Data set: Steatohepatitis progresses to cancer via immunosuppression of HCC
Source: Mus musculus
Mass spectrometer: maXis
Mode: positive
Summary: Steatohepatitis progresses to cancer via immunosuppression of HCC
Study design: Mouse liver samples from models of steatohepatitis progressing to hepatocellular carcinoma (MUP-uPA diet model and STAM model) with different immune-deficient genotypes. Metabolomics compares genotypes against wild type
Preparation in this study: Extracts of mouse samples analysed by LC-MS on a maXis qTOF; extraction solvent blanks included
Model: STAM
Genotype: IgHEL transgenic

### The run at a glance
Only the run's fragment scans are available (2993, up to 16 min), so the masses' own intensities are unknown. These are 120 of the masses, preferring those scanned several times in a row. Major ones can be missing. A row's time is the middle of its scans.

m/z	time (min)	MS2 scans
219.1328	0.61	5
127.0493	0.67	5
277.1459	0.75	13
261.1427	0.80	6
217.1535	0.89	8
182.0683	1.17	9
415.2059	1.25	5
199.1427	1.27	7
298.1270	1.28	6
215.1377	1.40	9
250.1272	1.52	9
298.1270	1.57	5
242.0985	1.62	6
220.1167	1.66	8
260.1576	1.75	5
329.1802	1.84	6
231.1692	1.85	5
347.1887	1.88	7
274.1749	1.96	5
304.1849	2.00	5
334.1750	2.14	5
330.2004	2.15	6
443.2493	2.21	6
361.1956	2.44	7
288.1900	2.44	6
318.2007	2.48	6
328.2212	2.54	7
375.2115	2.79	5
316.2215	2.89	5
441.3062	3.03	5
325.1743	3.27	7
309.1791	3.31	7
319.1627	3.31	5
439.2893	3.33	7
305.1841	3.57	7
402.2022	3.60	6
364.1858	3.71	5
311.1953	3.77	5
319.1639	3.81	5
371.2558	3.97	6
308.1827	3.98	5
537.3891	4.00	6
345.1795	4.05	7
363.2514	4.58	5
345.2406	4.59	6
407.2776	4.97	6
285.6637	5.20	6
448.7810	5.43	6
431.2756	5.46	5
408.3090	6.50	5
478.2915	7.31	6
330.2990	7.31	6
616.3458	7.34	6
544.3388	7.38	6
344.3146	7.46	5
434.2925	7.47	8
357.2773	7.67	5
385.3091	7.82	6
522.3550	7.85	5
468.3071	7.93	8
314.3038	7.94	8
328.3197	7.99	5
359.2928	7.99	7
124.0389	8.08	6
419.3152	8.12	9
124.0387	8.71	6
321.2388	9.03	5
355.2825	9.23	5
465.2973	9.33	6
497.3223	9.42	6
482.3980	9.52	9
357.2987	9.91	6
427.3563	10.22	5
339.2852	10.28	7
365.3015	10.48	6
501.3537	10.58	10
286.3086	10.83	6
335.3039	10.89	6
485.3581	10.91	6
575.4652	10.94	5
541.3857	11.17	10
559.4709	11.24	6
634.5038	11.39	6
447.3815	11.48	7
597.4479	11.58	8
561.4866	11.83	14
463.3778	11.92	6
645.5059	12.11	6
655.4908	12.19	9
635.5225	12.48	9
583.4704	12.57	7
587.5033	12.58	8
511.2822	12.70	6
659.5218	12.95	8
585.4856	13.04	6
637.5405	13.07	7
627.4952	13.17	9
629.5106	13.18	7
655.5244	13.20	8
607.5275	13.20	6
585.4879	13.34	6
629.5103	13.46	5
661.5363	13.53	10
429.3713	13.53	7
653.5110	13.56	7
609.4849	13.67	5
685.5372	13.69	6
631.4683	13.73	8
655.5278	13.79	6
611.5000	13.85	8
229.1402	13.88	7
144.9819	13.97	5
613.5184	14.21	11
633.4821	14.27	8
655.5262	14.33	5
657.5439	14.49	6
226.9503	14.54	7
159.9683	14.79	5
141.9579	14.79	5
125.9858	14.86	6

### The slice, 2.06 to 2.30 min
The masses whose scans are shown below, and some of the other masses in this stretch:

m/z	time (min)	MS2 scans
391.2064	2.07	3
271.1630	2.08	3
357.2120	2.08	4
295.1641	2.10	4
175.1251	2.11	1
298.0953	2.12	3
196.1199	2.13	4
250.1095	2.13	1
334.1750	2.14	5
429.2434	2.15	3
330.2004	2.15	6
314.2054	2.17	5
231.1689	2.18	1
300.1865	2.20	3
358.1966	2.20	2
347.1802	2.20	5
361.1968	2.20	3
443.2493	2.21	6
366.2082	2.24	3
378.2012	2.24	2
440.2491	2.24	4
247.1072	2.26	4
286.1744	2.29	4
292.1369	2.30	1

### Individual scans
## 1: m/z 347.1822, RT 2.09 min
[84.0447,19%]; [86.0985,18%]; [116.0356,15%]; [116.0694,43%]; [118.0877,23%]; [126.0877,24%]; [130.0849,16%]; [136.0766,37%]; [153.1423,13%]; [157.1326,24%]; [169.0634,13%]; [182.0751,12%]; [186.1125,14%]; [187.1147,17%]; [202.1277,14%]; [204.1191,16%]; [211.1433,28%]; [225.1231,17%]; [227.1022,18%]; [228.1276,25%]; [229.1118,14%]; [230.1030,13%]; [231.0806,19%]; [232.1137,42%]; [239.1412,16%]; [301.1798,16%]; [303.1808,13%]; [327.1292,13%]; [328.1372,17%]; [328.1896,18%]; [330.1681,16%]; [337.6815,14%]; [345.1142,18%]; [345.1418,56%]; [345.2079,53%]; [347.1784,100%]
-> Small ions: 116.0694 C5H10NO2+, 84.0447 C4H6NO+.

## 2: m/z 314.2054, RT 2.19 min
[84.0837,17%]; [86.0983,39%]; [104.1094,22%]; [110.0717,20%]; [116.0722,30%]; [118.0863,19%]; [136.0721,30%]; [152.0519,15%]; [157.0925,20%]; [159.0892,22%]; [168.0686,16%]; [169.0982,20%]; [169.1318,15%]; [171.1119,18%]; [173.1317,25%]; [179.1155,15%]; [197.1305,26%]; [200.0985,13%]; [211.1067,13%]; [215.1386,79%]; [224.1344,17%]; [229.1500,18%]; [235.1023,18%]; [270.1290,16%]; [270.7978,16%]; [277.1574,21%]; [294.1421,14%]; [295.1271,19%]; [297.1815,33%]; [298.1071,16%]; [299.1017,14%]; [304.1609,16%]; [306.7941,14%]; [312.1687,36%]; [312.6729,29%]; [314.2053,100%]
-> Ion formula C15H28N3O4+; adduct and structure open. A better scan would help confirm this.

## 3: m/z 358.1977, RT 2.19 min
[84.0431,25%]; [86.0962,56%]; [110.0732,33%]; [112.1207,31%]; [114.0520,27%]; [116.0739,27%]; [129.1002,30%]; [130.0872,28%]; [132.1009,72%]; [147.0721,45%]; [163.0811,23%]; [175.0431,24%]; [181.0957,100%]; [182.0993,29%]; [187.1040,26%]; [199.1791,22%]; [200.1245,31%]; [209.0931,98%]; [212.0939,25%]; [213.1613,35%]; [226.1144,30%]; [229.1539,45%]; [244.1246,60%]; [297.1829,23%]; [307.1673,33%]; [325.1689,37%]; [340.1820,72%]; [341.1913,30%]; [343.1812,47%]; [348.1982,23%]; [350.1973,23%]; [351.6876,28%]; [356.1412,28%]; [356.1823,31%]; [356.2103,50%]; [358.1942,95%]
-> Ion formula C16H28N3O6+; adduct and structure open. A better scan would help confirm this.

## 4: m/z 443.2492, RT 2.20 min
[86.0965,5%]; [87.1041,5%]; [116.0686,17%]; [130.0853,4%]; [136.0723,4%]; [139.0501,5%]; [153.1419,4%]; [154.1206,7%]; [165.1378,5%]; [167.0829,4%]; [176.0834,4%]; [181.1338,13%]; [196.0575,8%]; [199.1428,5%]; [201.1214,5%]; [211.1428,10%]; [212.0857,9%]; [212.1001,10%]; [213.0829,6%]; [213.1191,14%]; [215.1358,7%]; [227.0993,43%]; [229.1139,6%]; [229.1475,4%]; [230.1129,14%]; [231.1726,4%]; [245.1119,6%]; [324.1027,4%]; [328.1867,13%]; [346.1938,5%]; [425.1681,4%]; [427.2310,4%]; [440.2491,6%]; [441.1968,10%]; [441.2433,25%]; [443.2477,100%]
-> Likely formula C20H34N4O7 ([M+H]+, ion C20H35N4O7+).
Annotated peaks:
m/z 86.0965 C5H12N+
m/z 130.0853 C6H12NO2+
m/z 139.0501 C6H7N2O2+
m/z 165.1378 C10H17N2+
m/z 181.1338 C10H17N2O+
m/z 199.1428 C10H19N2O2+
m/z 201.1214 C9H17N2O3+
m/z 211.1428 C11H19N2O2+
m/z 212.0857 C5H14N3O6+
m/z 213.0829 C4H13N4O6+
m/z 213.1191 C5H17N4O5+
m/z 229.1139 C5H17N4O6+
m/z 230.1129 C9H16N3O4+
m/z 231.1726 C16H23O+
m/z 245.1119 C10H17N2O5+
m/z 328.1867 C15H26N3O5+
m/z 346.1938 C15H28N3O6+ (loss of C5H7NO)
m/z 443.2477 precursor

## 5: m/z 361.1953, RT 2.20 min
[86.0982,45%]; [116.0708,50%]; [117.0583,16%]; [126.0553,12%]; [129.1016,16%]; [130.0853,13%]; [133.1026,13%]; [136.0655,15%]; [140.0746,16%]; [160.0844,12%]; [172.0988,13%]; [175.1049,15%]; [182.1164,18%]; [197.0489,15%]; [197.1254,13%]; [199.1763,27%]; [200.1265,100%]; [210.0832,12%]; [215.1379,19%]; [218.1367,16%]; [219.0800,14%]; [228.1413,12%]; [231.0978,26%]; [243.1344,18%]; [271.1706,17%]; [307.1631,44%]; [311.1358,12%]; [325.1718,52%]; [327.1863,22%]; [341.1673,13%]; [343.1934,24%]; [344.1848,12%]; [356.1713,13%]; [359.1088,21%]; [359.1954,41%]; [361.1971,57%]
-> Ion formula probably C16H29N2O7+. A better scan would help confirm this.
Annotated peaks:
m/z 116.0708 C5H10NO2+
m/z 126.0553 C6H8NO2+
m/z 129.1016 C6H13N2O+
m/z 130.0853 C6H12NO2+
m/z 182.1164 C10H16NO2+
m/z 200.1265 C10H18NO3+
m/z 215.1379 C10H19N2O3+
m/z 218.1367 C10H20NO4+
m/z 231.0978 C9H15N2O5+
m/z 243.1344 C11H19N2O4+
m/z 307.1631 C16H23N2O4+ (loss of 3 H2O)
m/z 325.1718 C16H25N2O5+ (loss of 2 H2O)
m/z 361.1971 precursor

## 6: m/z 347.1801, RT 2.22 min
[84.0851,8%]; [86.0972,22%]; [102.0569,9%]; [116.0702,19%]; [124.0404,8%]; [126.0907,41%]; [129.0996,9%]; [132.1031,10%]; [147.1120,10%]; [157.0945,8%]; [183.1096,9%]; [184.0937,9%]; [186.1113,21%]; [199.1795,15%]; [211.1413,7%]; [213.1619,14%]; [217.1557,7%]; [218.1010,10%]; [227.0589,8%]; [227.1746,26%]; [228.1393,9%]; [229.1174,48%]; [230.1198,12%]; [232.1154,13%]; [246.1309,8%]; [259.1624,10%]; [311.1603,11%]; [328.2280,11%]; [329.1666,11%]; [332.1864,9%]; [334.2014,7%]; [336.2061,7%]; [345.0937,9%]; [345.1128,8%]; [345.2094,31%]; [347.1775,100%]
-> Mass differences fit 2 H2O to 311.1603. Small ions: 116.0702 C5H10NO2+, 86.0972 C5H12N+.

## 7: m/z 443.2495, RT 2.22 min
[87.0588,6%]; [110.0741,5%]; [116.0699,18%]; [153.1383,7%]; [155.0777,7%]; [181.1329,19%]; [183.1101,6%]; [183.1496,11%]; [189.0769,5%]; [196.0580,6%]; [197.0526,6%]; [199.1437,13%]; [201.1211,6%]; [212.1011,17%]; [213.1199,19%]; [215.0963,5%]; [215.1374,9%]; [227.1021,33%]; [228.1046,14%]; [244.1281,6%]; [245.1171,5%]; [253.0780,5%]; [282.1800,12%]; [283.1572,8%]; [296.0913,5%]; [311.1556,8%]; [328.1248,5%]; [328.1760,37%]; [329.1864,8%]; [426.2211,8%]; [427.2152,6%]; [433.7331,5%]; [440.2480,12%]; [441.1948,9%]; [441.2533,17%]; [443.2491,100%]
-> Likely formula C20H34N4O7 ([M+H]+, ion C20H35N4O7+). A better scan would help confirm this.
Annotated peaks:
m/z 116.0699 C5H10NO2+
m/z 153.1383 C9H17N2+
m/z 181.1329 C10H17N2O+
m/z 183.1496 C10H19N2O+
m/z 189.0769 C9H9N4O+
m/z 199.1437 C10H19N2O2+
m/z 201.1211 C9H17N2O3+
m/z 212.1011 C9H14N3O3+
m/z 213.1199 C5H17N4O5+
m/z 215.0963 C4H15N4O6+
m/z 215.1374 C10H19N2O3+
m/z 227.1021 C10H15N2O4+
m/z 244.1281 C10H18N3O4+
m/z 253.0780 C6H13N4O7+
m/z 282.1800 C14H24N3O3+
m/z 311.1556 C10H23N4O7+
m/z 328.1760 C16H26NO6+
m/z 329.1864 C19H25N2O3+
m/z 426.2211 C20H32N3O7+ (loss of NH3)
m/z 427.2152 C19H31N4O7+ (loss of CH4)
m/z 443.2491 precursor

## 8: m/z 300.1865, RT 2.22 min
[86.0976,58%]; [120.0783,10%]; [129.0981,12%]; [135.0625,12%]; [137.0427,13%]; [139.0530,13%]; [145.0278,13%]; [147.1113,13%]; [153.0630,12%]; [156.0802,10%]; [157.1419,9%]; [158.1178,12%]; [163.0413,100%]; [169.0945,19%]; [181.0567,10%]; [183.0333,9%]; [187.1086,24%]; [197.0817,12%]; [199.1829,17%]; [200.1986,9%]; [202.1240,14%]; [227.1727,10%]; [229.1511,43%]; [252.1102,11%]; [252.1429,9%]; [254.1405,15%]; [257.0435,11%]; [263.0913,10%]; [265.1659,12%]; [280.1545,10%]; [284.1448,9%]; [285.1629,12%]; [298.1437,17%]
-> Small ions: 147.1113 C6H15N2O2+.

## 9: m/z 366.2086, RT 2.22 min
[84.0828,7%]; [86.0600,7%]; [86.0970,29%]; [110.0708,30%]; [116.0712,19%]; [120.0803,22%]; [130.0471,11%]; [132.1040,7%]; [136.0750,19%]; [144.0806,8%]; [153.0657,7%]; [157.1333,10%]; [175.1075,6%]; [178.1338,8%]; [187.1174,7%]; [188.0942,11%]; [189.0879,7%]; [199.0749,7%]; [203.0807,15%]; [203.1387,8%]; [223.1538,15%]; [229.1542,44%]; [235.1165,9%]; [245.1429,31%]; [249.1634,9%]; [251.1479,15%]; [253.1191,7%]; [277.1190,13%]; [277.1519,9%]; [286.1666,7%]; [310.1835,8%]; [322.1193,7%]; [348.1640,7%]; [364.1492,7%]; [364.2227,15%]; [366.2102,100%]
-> Small ions: 144.0806 C10H10N+, 120.0803 C8H10N+, 116.0712 C5H10NO2+, 86.0970 C5H12N+, 86.0600 C4H8NO+.

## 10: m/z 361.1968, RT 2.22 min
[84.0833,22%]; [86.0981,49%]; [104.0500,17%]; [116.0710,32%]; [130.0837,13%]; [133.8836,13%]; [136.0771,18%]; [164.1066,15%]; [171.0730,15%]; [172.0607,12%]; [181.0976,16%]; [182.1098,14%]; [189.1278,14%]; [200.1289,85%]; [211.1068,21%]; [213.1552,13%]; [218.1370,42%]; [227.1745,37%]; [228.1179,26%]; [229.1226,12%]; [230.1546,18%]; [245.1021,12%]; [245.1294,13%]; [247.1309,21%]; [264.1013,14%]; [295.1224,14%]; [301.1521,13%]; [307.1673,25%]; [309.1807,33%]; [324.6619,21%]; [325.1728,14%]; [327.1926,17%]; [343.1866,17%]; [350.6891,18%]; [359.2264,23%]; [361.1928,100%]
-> Ion formula probably C16H29N2O7+. A better scan would help confirm this.
Annotated peaks:
m/z 104.0500 C7H6N+
m/z 116.0710 C5H10NO2+
m/z 164.1066 C10H14NO+
m/z 172.0607 C7H10NO4+
m/z 181.0976 C9H13N2O2+
m/z 189.1278 C13H17O+
m/z 200.1289 C10H18NO3+
m/z 211.1068 C10H15N2O3+
m/z 218.1370 C10H20NO4+
m/z 227.1745 C12H23N2O2+
m/z 230.1546 C15H20NO+
m/z 245.1021 C11H17O6+
m/z 245.1294 C14H17N2O2+
m/z 247.1309 C15H19O3+
m/z 325.1728 C16H25N2O5+ (loss of 2 H2O)
m/z 343.1866 C16H27N2O6+ (loss of H2O)
m/z 361.1928 precursor

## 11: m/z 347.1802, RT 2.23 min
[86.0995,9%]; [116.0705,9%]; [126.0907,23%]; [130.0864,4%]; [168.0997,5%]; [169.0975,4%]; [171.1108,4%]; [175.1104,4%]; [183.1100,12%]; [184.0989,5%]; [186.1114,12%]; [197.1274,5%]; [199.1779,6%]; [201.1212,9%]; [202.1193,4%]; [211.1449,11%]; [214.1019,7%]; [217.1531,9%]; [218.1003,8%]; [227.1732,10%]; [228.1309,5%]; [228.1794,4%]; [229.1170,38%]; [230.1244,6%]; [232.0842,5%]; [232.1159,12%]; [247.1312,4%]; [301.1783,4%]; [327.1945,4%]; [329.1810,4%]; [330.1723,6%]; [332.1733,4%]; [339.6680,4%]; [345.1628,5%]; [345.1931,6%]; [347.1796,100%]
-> Candidate ion formulas, none certain: C15H27N2O7+, score 0.69. If right, neutral C15H26N2O7, [M+H]+. If C15H27N2O7+: assigned ions: 232.1159 C10H18NO5+, 229.1170 C10H17N2O4+, 227.1732 C12H23N2O2+, 218.1003 C9H16NO5+, 217.1531 C10H21N2O3+, 211.1449 C11H19N2O2+, 201.1212 C9H17N2O3+, 197.1274 C10H17N2O2+, 186.1114 C9H16NO3+, 175.1104 C12H15O+, 171.1108 C8H15N2O2+, 169.0975 C8H13N2O2+, 130.0864 C6H12NO2+, 126.0907 C7H12NO+, 116.0705 C5H10NO2+. Mass differences fit C6H10O4 to 201.1212.

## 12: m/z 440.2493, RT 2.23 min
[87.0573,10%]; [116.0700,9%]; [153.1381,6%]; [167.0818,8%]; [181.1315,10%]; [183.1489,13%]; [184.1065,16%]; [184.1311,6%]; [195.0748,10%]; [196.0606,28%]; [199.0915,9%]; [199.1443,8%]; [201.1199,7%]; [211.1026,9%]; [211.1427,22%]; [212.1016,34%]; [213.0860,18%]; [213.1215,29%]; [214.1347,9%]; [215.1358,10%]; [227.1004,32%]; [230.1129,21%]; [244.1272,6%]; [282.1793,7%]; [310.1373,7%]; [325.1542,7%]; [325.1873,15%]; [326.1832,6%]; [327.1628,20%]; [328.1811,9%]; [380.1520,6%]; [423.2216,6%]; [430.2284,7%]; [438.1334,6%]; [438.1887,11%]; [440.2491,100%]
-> Ion formula probably C20H34N5O6+.
Annotated peaks:
m/z 116.0700 C5H10NO2+
m/z 153.1381 C9H17N2+
m/z 167.0818 C8H11N2O2+
m/z 183.1489 C10H19N2O+
m/z 184.1065 C8H14N3O2+
m/z 195.0748 C9H11N2O3+
m/z 199.0915 C5H15N2O6+
m/z 199.1443 C10H19N2O2+
m/z 211.1026 C5H15N4O5+
m/z 211.1427 C11H19N2O2+
m/z 212.1016 C9H14N3O3+
m/z 213.0860 C9H13N2O4+
m/z 213.1215 C10H17N2O3+
m/z 230.1129 C9H16N3O4+
m/z 244.1272 C10H18N3O4+
m/z 282.1793 C14H24N3O3+
m/z 310.1373 C14H20N3O5+
m/z 325.1542 C19H21N2O3+
m/z 325.1873 C15H25N4O4+
m/z 327.1628 C14H23N4O5+
m/z 423.2216 C20H31N4O6+ (loss of NH3)
m/z 440.2491 precursor

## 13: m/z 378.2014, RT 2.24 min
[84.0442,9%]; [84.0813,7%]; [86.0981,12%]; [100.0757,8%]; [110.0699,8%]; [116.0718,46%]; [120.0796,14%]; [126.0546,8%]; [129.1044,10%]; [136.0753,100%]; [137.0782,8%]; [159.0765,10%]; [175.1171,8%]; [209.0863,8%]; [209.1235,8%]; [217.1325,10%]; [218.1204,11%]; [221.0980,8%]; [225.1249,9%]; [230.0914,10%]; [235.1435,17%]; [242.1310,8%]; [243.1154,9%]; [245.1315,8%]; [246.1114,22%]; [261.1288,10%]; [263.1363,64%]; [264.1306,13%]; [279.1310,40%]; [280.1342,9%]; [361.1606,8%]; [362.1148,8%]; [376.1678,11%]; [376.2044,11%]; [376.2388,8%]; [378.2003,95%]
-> Ion formula probably C19H28N3O5+. A better scan would help confirm this.
Annotated peaks:
m/z 84.0442 C4H6NO+
m/z 84.0813 C5H10N+
m/z 100.0757 C5H10NO+
m/z 110.0699 C5H8N3+
m/z 120.0796 C8H10N+
m/z 126.0546 C6H8NO2+
m/z 136.0753 C8H10NO+
m/z 159.0765 C6H11N2O3+
m/z 217.1325 C13H17N2O+
m/z 230.0914 C12H12N3O2+
m/z 235.1435 C13H19N2O2+
m/z 246.1114 C14H16NO3+
m/z 263.1363 C14H19N2O3+
m/z 279.1310 C14H19N2O4+ (loss of C5H9NO)
m/z 378.2003 precursor
Chance of each structure for C19H27N3O5 [M+H]+:
Val-Tyr-Pro, CC(C)C(N)C(=O)NC(Cc1ccc(O)cc1)C(=O)N1CCCC1C(=O)O 0.24
Tyr-Val-Pro, CC(C)C(NC(=O)C(N)Cc1ccc(O)cc1)C(=O)N1CCCC1C(=O)O 0.03
none of these 0.73

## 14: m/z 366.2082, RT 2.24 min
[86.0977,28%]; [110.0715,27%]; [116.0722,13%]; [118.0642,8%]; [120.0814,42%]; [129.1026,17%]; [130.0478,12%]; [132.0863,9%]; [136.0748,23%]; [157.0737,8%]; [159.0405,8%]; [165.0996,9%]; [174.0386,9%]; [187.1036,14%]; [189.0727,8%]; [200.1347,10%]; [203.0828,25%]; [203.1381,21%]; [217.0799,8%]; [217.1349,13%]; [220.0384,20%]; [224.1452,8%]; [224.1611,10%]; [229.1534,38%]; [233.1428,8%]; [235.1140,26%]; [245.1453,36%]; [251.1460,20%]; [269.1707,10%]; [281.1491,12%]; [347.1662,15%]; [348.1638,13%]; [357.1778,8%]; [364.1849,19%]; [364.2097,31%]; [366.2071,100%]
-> Small ions: 129.1026 C6H13N2O+, 120.0814 C8H10N+.

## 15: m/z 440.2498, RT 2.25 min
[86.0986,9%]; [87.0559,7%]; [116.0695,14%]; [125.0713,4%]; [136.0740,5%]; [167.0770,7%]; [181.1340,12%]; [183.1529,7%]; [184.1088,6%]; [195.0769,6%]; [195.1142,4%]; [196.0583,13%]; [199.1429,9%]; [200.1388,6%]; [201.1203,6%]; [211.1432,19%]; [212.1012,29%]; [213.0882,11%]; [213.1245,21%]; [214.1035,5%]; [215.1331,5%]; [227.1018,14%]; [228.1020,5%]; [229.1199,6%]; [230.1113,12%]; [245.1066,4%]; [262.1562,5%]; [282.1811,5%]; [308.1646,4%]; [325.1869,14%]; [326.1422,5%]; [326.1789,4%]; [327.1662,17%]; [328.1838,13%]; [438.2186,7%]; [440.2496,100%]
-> Likely formula C20H33N5O6 ([M+H]+, ion C20H34N5O6+).
Annotated peaks:
m/z 87.0559 C3H7N2O+
m/z 116.0695 C5H10NO2+
m/z 125.0713 C6H9N2O+
m/z 181.1340 C10H17N2O+
m/z 195.0769 C9H11N2O3+
m/z 199.1429 C10H19N2O2+
m/z 200.1388 C9H18N3O2+
m/z 211.1432 C11H19N2O2+
m/z 212.1012 C9H14N3O3+
m/z 227.1018 C10H15N2O4+
m/z 228.1020 C14H14NO2+
m/z 230.1113 C9H16N3O4+
m/z 282.1811 C14H24N3O3+
m/z 325.1869 C15H25N4O4+
m/z 326.1422 C13H20N5O5+
m/z 326.1789 C14H24N5O4+
m/z 328.1838 C15H26N3O5+
m/z 440.2496 precursor

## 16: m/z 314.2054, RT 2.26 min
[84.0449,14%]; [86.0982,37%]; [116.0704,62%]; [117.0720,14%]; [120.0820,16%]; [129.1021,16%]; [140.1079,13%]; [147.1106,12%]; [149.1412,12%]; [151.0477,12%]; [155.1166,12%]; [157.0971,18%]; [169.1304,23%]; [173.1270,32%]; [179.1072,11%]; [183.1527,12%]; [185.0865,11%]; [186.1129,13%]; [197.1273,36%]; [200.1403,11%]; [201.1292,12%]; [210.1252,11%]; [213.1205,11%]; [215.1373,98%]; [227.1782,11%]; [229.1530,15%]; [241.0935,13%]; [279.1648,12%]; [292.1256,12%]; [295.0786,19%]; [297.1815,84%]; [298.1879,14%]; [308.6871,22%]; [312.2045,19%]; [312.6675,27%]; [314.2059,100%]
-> Ion formula probably C15H28N3O4+.
Annotated peaks:
m/z 84.0449 C4H6NO+
m/z 116.0704 C5H10NO2+
m/z 129.1021 C6H13N2O+
m/z 155.1166 C8H15N2O+
m/z 157.0971 C7H13N2O2+
m/z 173.1270 C8H17N2O2+
m/z 179.1072 C11H15O2+
m/z 186.1129 C9H16NO3+
m/z 197.1273 C10H17N2O2+
m/z 215.1373 C10H19N2O3+ (loss of C5H9NO)
m/z 229.1530 C11H21N2O3+ (loss of C4H7NO)
m/z 297.1815 C15H25N2O4+ (loss of NH3)
m/z 314.2059 precursor
Chance of each structure for C15H27N3O4 [M+H]+:
Val-Pro-Val, CC(C)C(N)C(=O)N1CCCC1C(=O)NC(C(=O)O)C(C)C 0.14
none of these 0.86

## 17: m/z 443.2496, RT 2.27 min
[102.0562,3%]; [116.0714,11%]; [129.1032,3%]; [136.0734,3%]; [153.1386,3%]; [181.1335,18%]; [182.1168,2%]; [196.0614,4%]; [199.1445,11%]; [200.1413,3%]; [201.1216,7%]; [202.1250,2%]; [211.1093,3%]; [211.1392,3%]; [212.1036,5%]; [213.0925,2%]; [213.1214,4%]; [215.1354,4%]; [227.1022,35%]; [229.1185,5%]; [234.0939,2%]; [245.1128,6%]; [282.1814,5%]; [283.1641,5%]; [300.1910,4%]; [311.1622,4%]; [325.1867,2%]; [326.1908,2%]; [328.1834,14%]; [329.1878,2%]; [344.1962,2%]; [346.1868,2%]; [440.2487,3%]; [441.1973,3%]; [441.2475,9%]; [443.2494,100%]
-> Likely formula C20H34N4O7 ([M+H]+, ion C20H35N4O7+).
Annotated peaks:
m/z 116.0714 C5H10NO2+
m/z 153.1386 C9H17N2+
m/z 181.1335 C10H17N2O+
m/z 182.1168 C10H16NO2+
m/z 199.1445 C10H19N2O2+
m/z 200.1413 C14H18N+
m/z 201.1216 C9H17N2O3+
m/z 211.1392 C6H19N4O4+
m/z 213.1214 C10H17N2O3+
m/z 227.1022 C10H15N2O4+
m/z 229.1185 C10H17N2O4+
m/z 245.1128 C10H17N2O5+
m/z 283.1641 C14H23N2O4+
m/z 300.1910 C14H26N3O4+
m/z 325.1867 C15H25N4O4+
m/z 326.1908 C12H28N3O7+
m/z 328.1834 C15H26N3O5+
m/z 344.1962 C19H26N3O3+

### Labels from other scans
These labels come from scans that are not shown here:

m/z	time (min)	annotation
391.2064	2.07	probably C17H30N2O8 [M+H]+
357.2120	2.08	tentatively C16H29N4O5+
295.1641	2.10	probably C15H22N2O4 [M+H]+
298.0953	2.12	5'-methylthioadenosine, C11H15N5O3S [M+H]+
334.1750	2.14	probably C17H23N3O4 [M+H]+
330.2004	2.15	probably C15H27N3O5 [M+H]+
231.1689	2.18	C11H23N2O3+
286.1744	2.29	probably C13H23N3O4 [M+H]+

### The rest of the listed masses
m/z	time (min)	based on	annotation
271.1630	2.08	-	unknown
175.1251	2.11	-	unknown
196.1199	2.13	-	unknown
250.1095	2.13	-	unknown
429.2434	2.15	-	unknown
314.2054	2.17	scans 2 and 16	probably C15H28N3O4+
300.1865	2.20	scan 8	unknown
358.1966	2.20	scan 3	probably C16H28N3O6+
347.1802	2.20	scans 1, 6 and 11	unknown
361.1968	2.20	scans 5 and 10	tentatively C16H29N2O7+
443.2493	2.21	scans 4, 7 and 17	probably C20H34N4O7 [M+H]+
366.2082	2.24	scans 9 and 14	unknown
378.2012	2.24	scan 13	tentatively C19H28N3O5+
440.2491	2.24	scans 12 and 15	probably C20H33N5O6 [M+H]+
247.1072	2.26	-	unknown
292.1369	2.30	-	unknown